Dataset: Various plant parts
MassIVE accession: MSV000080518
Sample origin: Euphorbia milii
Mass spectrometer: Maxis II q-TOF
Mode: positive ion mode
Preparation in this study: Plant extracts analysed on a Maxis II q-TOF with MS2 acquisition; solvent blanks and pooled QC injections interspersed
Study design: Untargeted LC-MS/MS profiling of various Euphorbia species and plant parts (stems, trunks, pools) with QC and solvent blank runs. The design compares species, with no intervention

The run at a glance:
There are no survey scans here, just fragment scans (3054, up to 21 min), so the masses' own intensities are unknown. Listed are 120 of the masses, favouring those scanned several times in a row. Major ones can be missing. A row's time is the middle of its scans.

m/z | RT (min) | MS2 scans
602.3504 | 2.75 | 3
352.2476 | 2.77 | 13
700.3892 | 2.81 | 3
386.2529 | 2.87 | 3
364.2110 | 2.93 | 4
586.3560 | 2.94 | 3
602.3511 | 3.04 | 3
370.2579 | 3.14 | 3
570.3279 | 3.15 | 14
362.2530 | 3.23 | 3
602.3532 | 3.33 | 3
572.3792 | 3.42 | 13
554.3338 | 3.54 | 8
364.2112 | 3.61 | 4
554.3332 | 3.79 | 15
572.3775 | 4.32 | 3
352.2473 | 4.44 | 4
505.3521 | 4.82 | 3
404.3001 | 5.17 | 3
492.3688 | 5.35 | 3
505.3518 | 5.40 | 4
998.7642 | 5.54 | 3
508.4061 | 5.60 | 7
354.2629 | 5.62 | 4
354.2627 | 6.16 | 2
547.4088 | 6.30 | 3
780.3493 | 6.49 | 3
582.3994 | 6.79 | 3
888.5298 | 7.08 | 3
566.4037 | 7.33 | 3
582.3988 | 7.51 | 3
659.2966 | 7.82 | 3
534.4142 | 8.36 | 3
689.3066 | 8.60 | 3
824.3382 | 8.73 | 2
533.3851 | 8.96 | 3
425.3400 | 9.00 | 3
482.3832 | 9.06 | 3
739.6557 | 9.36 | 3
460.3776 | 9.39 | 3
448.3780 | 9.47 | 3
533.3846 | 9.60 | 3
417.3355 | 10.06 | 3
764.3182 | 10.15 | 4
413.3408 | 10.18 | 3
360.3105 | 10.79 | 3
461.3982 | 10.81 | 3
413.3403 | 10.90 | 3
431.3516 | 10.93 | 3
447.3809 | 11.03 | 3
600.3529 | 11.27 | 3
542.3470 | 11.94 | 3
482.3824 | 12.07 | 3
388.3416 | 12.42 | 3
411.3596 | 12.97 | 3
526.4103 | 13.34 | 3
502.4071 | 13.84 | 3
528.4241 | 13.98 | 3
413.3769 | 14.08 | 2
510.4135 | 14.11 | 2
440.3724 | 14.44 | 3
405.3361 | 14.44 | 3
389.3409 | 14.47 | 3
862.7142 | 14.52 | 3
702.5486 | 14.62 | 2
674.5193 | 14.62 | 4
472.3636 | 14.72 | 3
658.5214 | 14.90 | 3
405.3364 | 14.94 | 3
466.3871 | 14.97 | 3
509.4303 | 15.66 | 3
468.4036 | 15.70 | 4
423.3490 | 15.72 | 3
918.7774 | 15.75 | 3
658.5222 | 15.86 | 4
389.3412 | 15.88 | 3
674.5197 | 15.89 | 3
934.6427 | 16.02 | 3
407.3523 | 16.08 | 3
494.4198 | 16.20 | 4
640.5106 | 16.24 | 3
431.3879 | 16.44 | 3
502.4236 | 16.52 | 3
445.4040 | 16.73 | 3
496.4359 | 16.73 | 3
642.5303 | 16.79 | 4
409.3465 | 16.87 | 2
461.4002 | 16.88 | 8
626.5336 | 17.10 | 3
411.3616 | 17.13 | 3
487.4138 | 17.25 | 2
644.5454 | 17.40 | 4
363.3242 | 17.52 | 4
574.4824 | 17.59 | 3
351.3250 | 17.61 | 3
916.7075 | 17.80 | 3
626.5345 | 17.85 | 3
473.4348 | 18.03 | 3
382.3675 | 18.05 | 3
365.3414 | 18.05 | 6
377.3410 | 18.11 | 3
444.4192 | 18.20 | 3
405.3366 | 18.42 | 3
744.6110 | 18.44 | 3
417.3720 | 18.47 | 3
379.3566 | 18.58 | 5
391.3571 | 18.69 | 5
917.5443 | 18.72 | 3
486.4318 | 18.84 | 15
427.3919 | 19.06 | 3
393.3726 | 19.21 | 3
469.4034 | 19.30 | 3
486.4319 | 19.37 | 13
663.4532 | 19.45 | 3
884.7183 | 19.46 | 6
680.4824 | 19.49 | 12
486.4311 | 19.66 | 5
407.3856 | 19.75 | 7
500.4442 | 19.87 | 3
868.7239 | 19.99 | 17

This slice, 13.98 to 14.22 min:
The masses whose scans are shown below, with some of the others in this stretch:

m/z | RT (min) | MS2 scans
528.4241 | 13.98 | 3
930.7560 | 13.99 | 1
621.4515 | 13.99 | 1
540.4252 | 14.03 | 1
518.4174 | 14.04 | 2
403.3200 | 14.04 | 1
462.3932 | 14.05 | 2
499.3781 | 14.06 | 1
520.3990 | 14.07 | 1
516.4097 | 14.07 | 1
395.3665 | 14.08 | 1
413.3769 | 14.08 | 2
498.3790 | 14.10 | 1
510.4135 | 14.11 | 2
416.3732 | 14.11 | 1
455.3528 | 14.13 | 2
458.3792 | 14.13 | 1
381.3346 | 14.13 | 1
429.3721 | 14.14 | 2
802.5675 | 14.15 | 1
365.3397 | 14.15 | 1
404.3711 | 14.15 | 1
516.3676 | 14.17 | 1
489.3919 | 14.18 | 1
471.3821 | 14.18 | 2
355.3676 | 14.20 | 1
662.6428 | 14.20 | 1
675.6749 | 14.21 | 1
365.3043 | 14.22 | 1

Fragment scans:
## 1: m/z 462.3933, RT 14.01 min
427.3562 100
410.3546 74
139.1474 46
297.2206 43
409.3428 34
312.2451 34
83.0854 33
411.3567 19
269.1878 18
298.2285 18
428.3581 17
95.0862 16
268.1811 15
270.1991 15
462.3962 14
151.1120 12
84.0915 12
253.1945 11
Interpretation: Likely formula C29H48O3 ([M+NH4]+, ion C29H52NO3+). (p = 0.98). Class: Steroids and steroid derivatives.
Peak assignments: 83.0854 C6H11+ | 95.0862 C7H11+ | 139.1474 C10H19+ | 151.1120 C10H15O+ | 253.1945 C19H25+ | 409.3428 C29H45O+ loss of 2 H2O + NH3 | 427.3562 C29H47O2+ loss of H2O + NH3 | 462.3962 C29H52NO3+ precursor

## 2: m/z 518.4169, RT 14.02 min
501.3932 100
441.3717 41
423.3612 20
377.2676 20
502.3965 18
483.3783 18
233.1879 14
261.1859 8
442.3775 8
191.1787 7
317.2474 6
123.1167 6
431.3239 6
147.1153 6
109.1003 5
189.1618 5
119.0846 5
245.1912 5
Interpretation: Ion formula probably C32H56NO4+. This scan alone may not settle the call. (p = 0.67).
Peak assignments: 109.1003 C8H13+ | 119.0846 C9H11+ | 123.1167 C9H15+ | 147.1153 C11H15+ | 189.1618 C14H21+ | 191.1787 C14H23+ | 233.1879 C16H25O+ | 245.1912 C17H25O+ | 261.1859 C17H25O2+ | 317.2474 C21H33O2+ | 377.2676 C23H37O4+ loss of C9H19N | 423.3612 C30H47O+ | 441.3717 C30H49O2+ loss of C2H7NO2 | 483.3783 C32H51O3+ loss of H2O + NH3 | 501.3932 C32H53O4+ loss of NH3

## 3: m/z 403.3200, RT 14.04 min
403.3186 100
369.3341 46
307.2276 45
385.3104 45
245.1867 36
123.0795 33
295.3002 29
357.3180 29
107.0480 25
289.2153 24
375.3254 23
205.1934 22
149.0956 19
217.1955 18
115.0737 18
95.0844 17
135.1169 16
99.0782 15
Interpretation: Ion formula probably C26H43O3+. (p = 0.85).
Peak assignments: 95.0844 C7H11+ | 107.0480 C7H7O+ | 115.0737 C6H11O2+ | 123.0795 C8H11O+ | 135.1169 C10H15+ | 149.0956 C10H13O+ | 205.1934 C15H25+ loss of C11H18O3 | 217.1955 C16H25+ loss of C10H18O3 | 245.1867 C17H25O+ loss of C9H18O2 | 289.2153 C19H29O2+ loss of C7H14O | 295.3002 C20H39O+ loss of C6H4O2 | 307.2276 C19H31O3+ loss of C7H12 | 357.3180 C25H41O+ loss of CH2O2 | 375.3254 C25H43O2+ loss of CO | 385.3104 C26H41O2+ loss of H2O | 403.3186 C26H43O3+ precursor

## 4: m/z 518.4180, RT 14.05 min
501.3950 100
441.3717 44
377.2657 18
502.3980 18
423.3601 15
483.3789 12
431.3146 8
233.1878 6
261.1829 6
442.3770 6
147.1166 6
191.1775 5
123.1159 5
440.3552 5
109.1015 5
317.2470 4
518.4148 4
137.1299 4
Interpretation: Ion formula probably C32H56NO4+. This scan alone may not settle the call. (p = 0.70).
Peak assignments: 109.1015 C8H13+ | 123.1159 C9H15+ | 147.1166 C11H15+ | 191.1775 C14H23+ | 233.1878 C16H25O+ | 261.1829 C17H25O2+ | 317.2470 C21H33O2+ | 377.2657 C23H37O4+ loss of C9H19N | 423.3601 C30H47O+ | 431.3146 C27H43O4+ loss of C5H13N | 440.3552 C29H46NO2+ | 441.3717 C30H49O2+ loss of C2H7NO2 | 483.3789 C32H51O3+ loss of H2O + NH3 | 501.3950 C32H53O4+ loss of NH3 | 518.4148 C32H56NO4+ precursor

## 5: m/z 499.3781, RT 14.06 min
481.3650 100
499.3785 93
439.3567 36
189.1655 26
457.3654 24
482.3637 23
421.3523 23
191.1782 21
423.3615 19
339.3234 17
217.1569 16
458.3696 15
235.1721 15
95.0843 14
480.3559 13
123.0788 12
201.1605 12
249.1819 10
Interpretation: Ion formula probably C32H51O4+. (p = 0.81).
Peak assignments: 95.0843 C7H11+ | 123.0788 C8H11O+ | 189.1655 C14H21+ | 191.1782 C14H23+ | 217.1569 C15H21O+ | 249.1819 C16H25O2+ | 339.3234 C22H43O2+ loss of C10H8O2 | 423.3615 C30H47O+ loss of C2H4O3 | 439.3567 C30H47O2+ loss of C2H4O2 | 457.3654 C30H49O3+ loss of C2H2O | 481.3650 C32H49O3+ loss of H2O | 499.3785 C32H51O4+ precursor

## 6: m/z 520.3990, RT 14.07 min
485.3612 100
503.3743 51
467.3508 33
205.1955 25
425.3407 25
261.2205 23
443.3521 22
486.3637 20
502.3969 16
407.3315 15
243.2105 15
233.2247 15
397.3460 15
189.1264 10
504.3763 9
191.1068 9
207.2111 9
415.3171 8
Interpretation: Ion formula probably C31H54NO5+. (p = 0.66).
Peak assignments: 189.1264 C13H17O+ | 191.1068 C12H15O2+ | 205.1955 C15H25+ | 207.2111 C15H27+ | 233.2247 C17H29+ | 243.2105 C18H27+ | 261.2205 C18H29O+ | 397.3460 C28H45O+ loss of C3H9NO4 | 407.3315 C29H43O+ | 415.3171 C27H43O3+ loss of C4H11NO2 | 425.3407 C29H45O2+ | 443.3521 C29H47O3+ loss of C2H7NO2 | 467.3508 C31H47O3+ loss of 2 H2O + NH3 | 485.3612 C31H49O4+ loss of H2O + NH3 | 503.3743 C31H51O5+ loss of NH3

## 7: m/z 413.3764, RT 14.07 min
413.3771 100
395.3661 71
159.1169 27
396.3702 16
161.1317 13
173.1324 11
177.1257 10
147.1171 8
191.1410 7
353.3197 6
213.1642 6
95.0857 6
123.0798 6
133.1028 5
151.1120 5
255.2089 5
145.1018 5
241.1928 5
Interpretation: Level 3: related to the [M+H-H2O]+ ion of 7alpha-Hydroxycholesterol, CC(C)CCCC(C)C1CCC2C3C(O)C=C4CC(O)CCC4(C)C3CCC12C, with +C2H4 (+28.0313 Da). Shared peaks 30, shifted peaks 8. Ion formula C29H49O+. The scaffold is a hypothesis.
Peak assignments: 95.0857 C7H11+ | 145.1018 C11H13+ | 147.1171 C11H15+ | 159.1169 C12H15+ | 173.1324 C13H17+ | 177.1257 C12H17O+ | 191.1410 C13H19O+ | 213.1642 C16H21+ | 241.1928 C18H25+ loss of C11H24O | 255.2089 C19H27+ loss of C10H22O | 353.3197 C26H41+ loss of C3H8O | 395.3661 C29H47+ loss of H2O | 413.3771 C29H49O+ precursor

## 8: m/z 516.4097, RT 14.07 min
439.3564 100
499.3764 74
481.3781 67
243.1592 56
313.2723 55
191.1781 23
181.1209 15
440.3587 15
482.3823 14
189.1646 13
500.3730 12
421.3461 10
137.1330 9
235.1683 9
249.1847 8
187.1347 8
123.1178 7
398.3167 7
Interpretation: Ion formula probably C32H54NO4+. This scan alone may not settle the call. (p = 0.60).
Peak assignments: 123.1178 C9H15+ | 137.1330 C10H17+ | 181.1209 C11H17O2+ | 189.1646 C14H21+ | 191.1781 C14H23+ | 235.1683 C15H23O2+ | 243.1592 C13H23O4+ | 249.1847 C16H25O2+ | 313.2723 C19H37O3+ | 421.3461 C30H45O+ | 439.3564 C30H47O2+ loss of C2H7NO2 | 499.3764 C32H51O4+ loss of NH3 | 500.3730 C31H50NO4+ loss of CH4

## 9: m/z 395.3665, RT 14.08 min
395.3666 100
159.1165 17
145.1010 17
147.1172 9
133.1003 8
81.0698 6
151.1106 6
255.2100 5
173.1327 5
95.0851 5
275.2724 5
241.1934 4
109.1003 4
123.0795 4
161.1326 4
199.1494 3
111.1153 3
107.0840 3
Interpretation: Ion formula probably C29H47+. (p = 0.88). Class: Steroids and steroid derivatives.
Structure candidates, most likely first: Ikshusterol, CCC(CCC(C)C1CCC2C3C(O)C=C4CC(O)CCC4(C)C3CCC12C)C(C)C as [M+H-2H2O]+ 0.19 | Stigmast-4-ene-3,6-diol, CCC(CCC(C)C1CCC2C3CC(O)C4=CC(O)CCC4(C)C3CCC12C)C(C)C as [M+H-2H2O]+ 0.04 | CCC(CCC(C)C1CCC2C3C=CC4=CC=CCC4(C)C3CCC12C)C(C)C as [M+H]+ 0.04 | something else 0.73
Peak assignments: 81.0698 C6H9+ | 95.0851 C7H11+ | 107.0840 C8H11+ | 109.1003 C8H13+ | 111.1153 C8H15+ | 145.1010 C11H13+ | 147.1172 C11H15+ | 159.1165 C12H15+ | 173.1327 C13H17+ | 199.1494 C15H19+ loss of C14H28 | 241.1934 C18H25+ loss of C11H22 | 255.2100 C19H27+ loss of C10H20 | 275.2724 C20H35+ loss of C9H12 | 395.3666 C29H47+ precursor

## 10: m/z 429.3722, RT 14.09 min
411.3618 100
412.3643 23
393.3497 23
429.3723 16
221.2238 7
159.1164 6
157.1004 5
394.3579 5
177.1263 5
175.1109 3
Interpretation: Likely formula C29H48O2 ([M+H]+, ion C29H49O2+). (p = 0.80).
Structure candidates for C29H48O2 [M+H]+, most likely first: CCC(CCC(C)C1CCC2C3C(=O)C=C4CC(O)CCC4(C)C3CCC12C)C(C)C 0.10 | CCC(CCC(C)C1CCC2C3C(C=O)=C4CC(O)CCC4(C)C3CCC12C)C(C)C 0.08 | Stigmastane-3,6-dione, CCC(CCC(C)C1CCC2C3CC(=O)C4CC(=O)CCC4(C)C3CCC12C)C(C)C 0.04 | something else 0.78
Peak assignments: 157.1004 C12H13+ | 159.1164 C12H15+ | 177.1263 C12H17O+ | 221.2238 C16H29+ | 393.3497 C29H45+ loss of 2 H2O | 411.3618 C29H47O+ loss of H2O | 429.3723 C29H49O2+ precursor

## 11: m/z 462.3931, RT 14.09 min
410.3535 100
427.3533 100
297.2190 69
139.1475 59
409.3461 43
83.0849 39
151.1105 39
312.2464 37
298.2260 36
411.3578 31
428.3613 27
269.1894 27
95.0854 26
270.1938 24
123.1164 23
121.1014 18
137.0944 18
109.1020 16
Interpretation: Likely formula C29H48O3 ([M+NH4]+, ion C29H52NO3+). (p = 0.97). Class: Steroids and steroid derivatives.
Peak assignments: 83.0849 C6H11+ | 95.0854 C7H11+ | 109.1020 C8H13+ | 123.1164 C9H15+ | 137.0944 C9H13O+ | 139.1475 C10H19+ | 151.1105 C10H15O+ | 409.3461 C29H45O+ loss of 2 H2O + NH3 | 427.3533 C29H47O2+ loss of H2O + NH3

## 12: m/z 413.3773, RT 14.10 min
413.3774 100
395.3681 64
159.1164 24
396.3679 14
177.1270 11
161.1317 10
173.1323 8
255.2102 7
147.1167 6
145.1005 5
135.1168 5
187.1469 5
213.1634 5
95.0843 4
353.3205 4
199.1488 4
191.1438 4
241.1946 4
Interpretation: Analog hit: 7alpha-Hydroxycholesterol | CC(C)CCCC(C)C1CCC2C3C(O)C=C4CC(O)CCC4(C)C3CCC12C | [M+H-H2O]+ | delta +28.0313 | +C2H4. 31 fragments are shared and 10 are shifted. Ion formula C29H49O+.
Peak assignments: 95.0843 C7H11+ | 135.1168 C10H15+ | 145.1005 C11H13+ | 147.1167 C11H15+ | 159.1164 C12H15+ | 173.1323 C13H17+ | 177.1270 C12H17O+ | 187.1469 C14H19+ | 191.1438 C13H19O+ | 199.1488 C15H19+ | 213.1634 C16H21+ | 241.1946 C18H25+ loss of C11H24O | 255.2102 C19H27+ loss of C10H22O | 353.3205 C26H41+ loss of C3H8O | 395.3681 C29H47+ loss of H2O | 413.3774 C29H49O+ precursor

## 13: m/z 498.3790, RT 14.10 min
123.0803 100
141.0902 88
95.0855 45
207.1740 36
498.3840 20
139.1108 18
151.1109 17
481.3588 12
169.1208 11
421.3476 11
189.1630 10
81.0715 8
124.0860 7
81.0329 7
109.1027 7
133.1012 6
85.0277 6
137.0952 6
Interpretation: Ion formula probably C28H52NO6+. (p = 0.57).
Peak assignments: 81.0329 C5H5O+ | 81.0715 C6H9+ | 85.0277 C4H5O2+ | 95.0855 C7H11+ | 109.1027 C8H13+ | 123.0803 C8H11O+ | 137.0952 C9H13O+ | 139.1108 C9H15O+ | 141.0902 C8H13O2+ | 151.1109 C10H15O+ | 169.1208 C10H17O2+ | 189.1630 C14H21+ | 207.1740 C14H23O+ | 421.3476 C23H49O6+ loss of C5H3N

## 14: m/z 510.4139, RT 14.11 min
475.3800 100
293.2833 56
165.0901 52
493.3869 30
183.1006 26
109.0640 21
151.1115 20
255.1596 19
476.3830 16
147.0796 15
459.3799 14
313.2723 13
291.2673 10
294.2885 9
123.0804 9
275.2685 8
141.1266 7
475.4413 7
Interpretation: Likely formula C30H52O5 ([M+NH4]+, ion C30H56NO5+). (p = 0.91).
Peak assignments: 109.0640 C7H9O+ | 123.0804 C8H11O+ | 141.1266 C9H17O+ | 147.0796 C10H11O+ | 151.1115 C10H15O+ | 165.0901 C10H13O2+ | 183.1006 C10H15O3+ | 255.1596 C14H23O4+ | 291.2673 C20H35O+ | 293.2833 C20H37O+ | 313.2723 C19H37O3+ loss of C11H19NO2 | 475.3800 C30H51O4+ loss of H2O + NH3 | 493.3869 C30H53O5+ loss of NH3

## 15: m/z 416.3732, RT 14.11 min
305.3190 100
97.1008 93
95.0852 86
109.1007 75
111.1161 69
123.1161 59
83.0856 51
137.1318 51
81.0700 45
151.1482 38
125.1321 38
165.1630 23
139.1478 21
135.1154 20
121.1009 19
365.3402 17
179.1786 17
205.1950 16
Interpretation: Likely formula C24H46O4 ([M+NH4]+, ion C24H50NO4+). (p = 0.89).
Peak assignments: 81.0700 C6H9+ | 83.0856 C6H11+ | 95.0852 C7H11+ | 97.1008 C7H13+ | 109.1007 C8H13+ | 111.1161 C8H15+ | 123.1161 C9H15+ | 125.1321 C9H17+ | 135.1154 C10H15+ | 137.1318 C10H17+ | 139.1478 C10H19+ | 151.1482 C11H19+ | 165.1630 C12H21+ | 179.1786 C13H23+ | 205.1950 C15H25+ | 305.3190 C22H41+

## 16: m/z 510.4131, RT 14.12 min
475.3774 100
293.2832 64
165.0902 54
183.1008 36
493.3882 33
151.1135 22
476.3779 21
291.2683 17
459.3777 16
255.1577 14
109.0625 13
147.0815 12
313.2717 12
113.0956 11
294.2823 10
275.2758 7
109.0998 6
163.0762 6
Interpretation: Likely formula C30H52O5 ([M+NH4]+, ion C30H56NO5+). (p = 0.91).
Peak assignments: 109.0998 C8H13+ | 113.0956 C7H13O+ | 147.0815 C10H11O+ | 163.0762 C10H11O2+ | 165.0902 C10H13O2+ | 183.1008 C10H15O3+ | 255.1577 C14H23O4+ | 275.2758 C20H35+ | 291.2683 C20H35O+ | 293.2832 C20H37O+ | 313.2717 C19H37O3+ loss of C11H19NO2 | 475.3774 C30H51O4+ loss of H2O + NH3 | 493.3882 C30H53O5+ loss of NH3

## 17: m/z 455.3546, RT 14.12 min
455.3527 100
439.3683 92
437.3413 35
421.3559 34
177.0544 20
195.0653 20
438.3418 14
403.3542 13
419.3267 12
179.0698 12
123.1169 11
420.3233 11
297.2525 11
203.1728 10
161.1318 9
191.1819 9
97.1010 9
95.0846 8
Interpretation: Ion formula C30H47O3+; adduct and structure open. This scan alone may not settle the call.

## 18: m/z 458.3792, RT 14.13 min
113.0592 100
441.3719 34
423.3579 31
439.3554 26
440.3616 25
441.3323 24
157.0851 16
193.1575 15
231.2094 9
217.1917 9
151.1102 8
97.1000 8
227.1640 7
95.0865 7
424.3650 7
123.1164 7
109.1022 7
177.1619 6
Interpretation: Low-mass fragments fit 109.1022 C8H13+, 97.1000 C7H13+, 95.0865 C7H11+.

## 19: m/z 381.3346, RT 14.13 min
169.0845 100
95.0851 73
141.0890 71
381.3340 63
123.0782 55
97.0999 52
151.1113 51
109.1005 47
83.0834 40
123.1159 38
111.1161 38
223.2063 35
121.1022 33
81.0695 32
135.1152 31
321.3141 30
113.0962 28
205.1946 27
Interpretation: Elutes with scan 15, and together they fit one molecule, C24H46O4, as [M+NH4]+ there and [M+H-H2O]+ here. So this ion is probably C24H45O3+.
Peak assignments: 81.0695 C6H9+ | 95.0851 C7H11+ | 97.0999 C7H13+ | 109.1005 C8H13+ | 111.1161 C8H15+ | 113.0962 C7H13O+ | 123.1159 C9H15+ | 135.1152 C10H15+ | 141.0890 C8H13O2+ | 151.1113 C10H15O+ | 169.0845 C9H13O3+ | 205.1946 C15H25+ loss of C9H20O3 | 223.2063 C15H27O+ loss of C9H18O2 | 321.3141 C22H41O+ loss of C2H4O2 | 381.3340 C24H45O3+ precursor

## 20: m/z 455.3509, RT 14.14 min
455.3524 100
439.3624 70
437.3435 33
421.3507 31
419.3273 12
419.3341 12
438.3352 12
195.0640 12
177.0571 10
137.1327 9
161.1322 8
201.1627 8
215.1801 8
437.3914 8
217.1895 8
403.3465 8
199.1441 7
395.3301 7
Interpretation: Ion formula C30H47O3+; adduct and structure open. This scan alone may not settle the call.

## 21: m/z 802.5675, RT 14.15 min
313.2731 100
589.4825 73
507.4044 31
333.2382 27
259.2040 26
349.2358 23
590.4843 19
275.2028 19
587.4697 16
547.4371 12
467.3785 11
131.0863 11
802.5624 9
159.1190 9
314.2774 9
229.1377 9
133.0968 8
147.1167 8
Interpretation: Unknown.

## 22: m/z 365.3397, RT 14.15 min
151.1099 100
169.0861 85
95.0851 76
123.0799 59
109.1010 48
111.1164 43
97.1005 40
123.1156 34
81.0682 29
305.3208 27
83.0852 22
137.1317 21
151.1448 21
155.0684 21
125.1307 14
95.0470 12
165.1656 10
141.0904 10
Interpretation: Ion formula probably C24H45O2+. This scan alone may not settle the call. (p = 0.77).
Peak assignments: 81.0682 C6H9+ | 83.0852 C6H11+ | 95.0851 C7H11+ | 97.1005 C7H13+ | 109.1010 C8H13+ | 111.1164 C8H15+ | 123.0799 C8H11O+ | 123.1156 C9H15+ | 125.1307 C9H17+ | 137.1317 C10H17+ | 141.0904 C8H13O2+ | 151.1099 C10H15O+ | 305.3208 C22H41+ loss of C2H4O2

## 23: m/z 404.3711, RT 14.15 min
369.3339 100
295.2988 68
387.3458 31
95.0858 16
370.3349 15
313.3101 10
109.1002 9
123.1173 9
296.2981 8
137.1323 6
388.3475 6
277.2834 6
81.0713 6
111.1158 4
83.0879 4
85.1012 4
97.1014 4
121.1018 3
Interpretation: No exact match. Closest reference: MG 16:0 ([M+NH4]+ 348.3108), shifted by +56.0626 (+C4H8). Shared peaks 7, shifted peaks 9. Likely C23H46O4, observed as [M+NH4]+. Most simply C4H8 more (longer chain), position undetermined. The scaffold is a hypothesis.
Peak assignments: 81.0713 C6H9+ | 85.1012 C6H13+ | 95.0858 C7H11+ | 97.1014 C7H13+ | 109.1002 C8H13+ | 123.1173 C9H15+ | 137.1323 C10H17+ | 295.2988 C20H39O+ | 313.3101 C20H41O2+ loss of C3H9NO2 | 369.3339 C23H45O3+ loss of H2O + NH3 | 387.3458 C23H47O4+ loss of NH3

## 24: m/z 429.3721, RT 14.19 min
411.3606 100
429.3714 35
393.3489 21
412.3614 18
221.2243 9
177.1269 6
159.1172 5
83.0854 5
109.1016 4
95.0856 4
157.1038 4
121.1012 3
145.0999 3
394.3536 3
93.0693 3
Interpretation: Likely formula C29H48O2 ([M+H]+, ion C29H49O2+). (p = 0.79).
Structure candidates for C29H48O2 [M+H]+, most likely first: CCC(CCC(C)C1CCC2C3C(=O)C=C4CC(O)CCC4(C)C3CCC12C)C(C)C 0.10 | CCC(CCC(C)C1CCC2C3C(C=O)=C4CC(O)CCC4(C)C3CCC12C)C(C)C 0.08 | Stigmastane-3,6-dione, CCC(CCC(C)C1CCC2C3CC(=O)C4CC(=O)CCC4(C)C3CCC12C)C(C)C 0.04 | something else 0.78
Peak assignments: 83.0854 C6H11+ | 95.0856 C7H11+ | 109.1016 C8H13+ | 159.1172 C12H15+ | 177.1269 C12H17O+ | 221.2243 C16H29+ | 393.3489 C29H45+ loss of 2 H2O | 411.3606 C29H47O+ loss of H2O | 429.3714 C29H49O2+ precursor

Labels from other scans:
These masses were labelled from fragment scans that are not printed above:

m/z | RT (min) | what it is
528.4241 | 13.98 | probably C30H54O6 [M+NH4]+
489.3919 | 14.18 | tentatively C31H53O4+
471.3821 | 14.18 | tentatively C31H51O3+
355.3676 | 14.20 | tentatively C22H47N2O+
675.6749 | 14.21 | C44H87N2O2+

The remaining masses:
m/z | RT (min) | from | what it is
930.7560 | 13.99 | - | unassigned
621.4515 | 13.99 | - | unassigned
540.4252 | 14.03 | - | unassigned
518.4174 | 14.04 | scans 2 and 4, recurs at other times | tentatively C32H56NO4+ (perhaps background, or a peak's tail)
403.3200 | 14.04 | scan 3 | tentatively C26H43O3+
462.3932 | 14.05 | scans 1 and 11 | probably C29H48O3 [M+NH4]+
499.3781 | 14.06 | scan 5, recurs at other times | tentatively C32H51O4+ (perhaps background, or a peak's tail)
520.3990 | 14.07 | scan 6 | tentatively C31H54NO5+
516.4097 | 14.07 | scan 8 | tentatively C32H54NO4+
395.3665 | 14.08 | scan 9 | tentatively C29H47+
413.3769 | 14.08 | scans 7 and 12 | C29H49O+
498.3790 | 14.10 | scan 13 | tentatively C28H52NO6+
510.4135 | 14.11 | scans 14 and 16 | probably C30H52O5 [M+NH4]+
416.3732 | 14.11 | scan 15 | probably C24H46O4 [M+NH4]+
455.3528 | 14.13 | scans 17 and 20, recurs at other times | probably C30H47O3+ (perhaps background, or a peak's tail)
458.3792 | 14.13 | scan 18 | unassigned
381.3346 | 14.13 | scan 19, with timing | probably [M+H-H2O]+ of the molecule that gives 416.3732 (C24H46O4)
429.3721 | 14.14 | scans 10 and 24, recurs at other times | probably C29H48O2 [M+H]+ (perhaps background, or a peak's tail)
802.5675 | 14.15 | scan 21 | unassigned
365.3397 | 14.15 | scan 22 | tentatively C24H45O2+
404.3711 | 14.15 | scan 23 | probably C23H46O4 [M+NH4]+
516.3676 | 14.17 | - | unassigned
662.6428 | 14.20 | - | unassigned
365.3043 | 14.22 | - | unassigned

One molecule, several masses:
- At 14.11 min, 2 masses probably come from one molecule, C24H46O4: 416.3732 [M+NH4]+ and 381.3346 [M+H-H2O]+.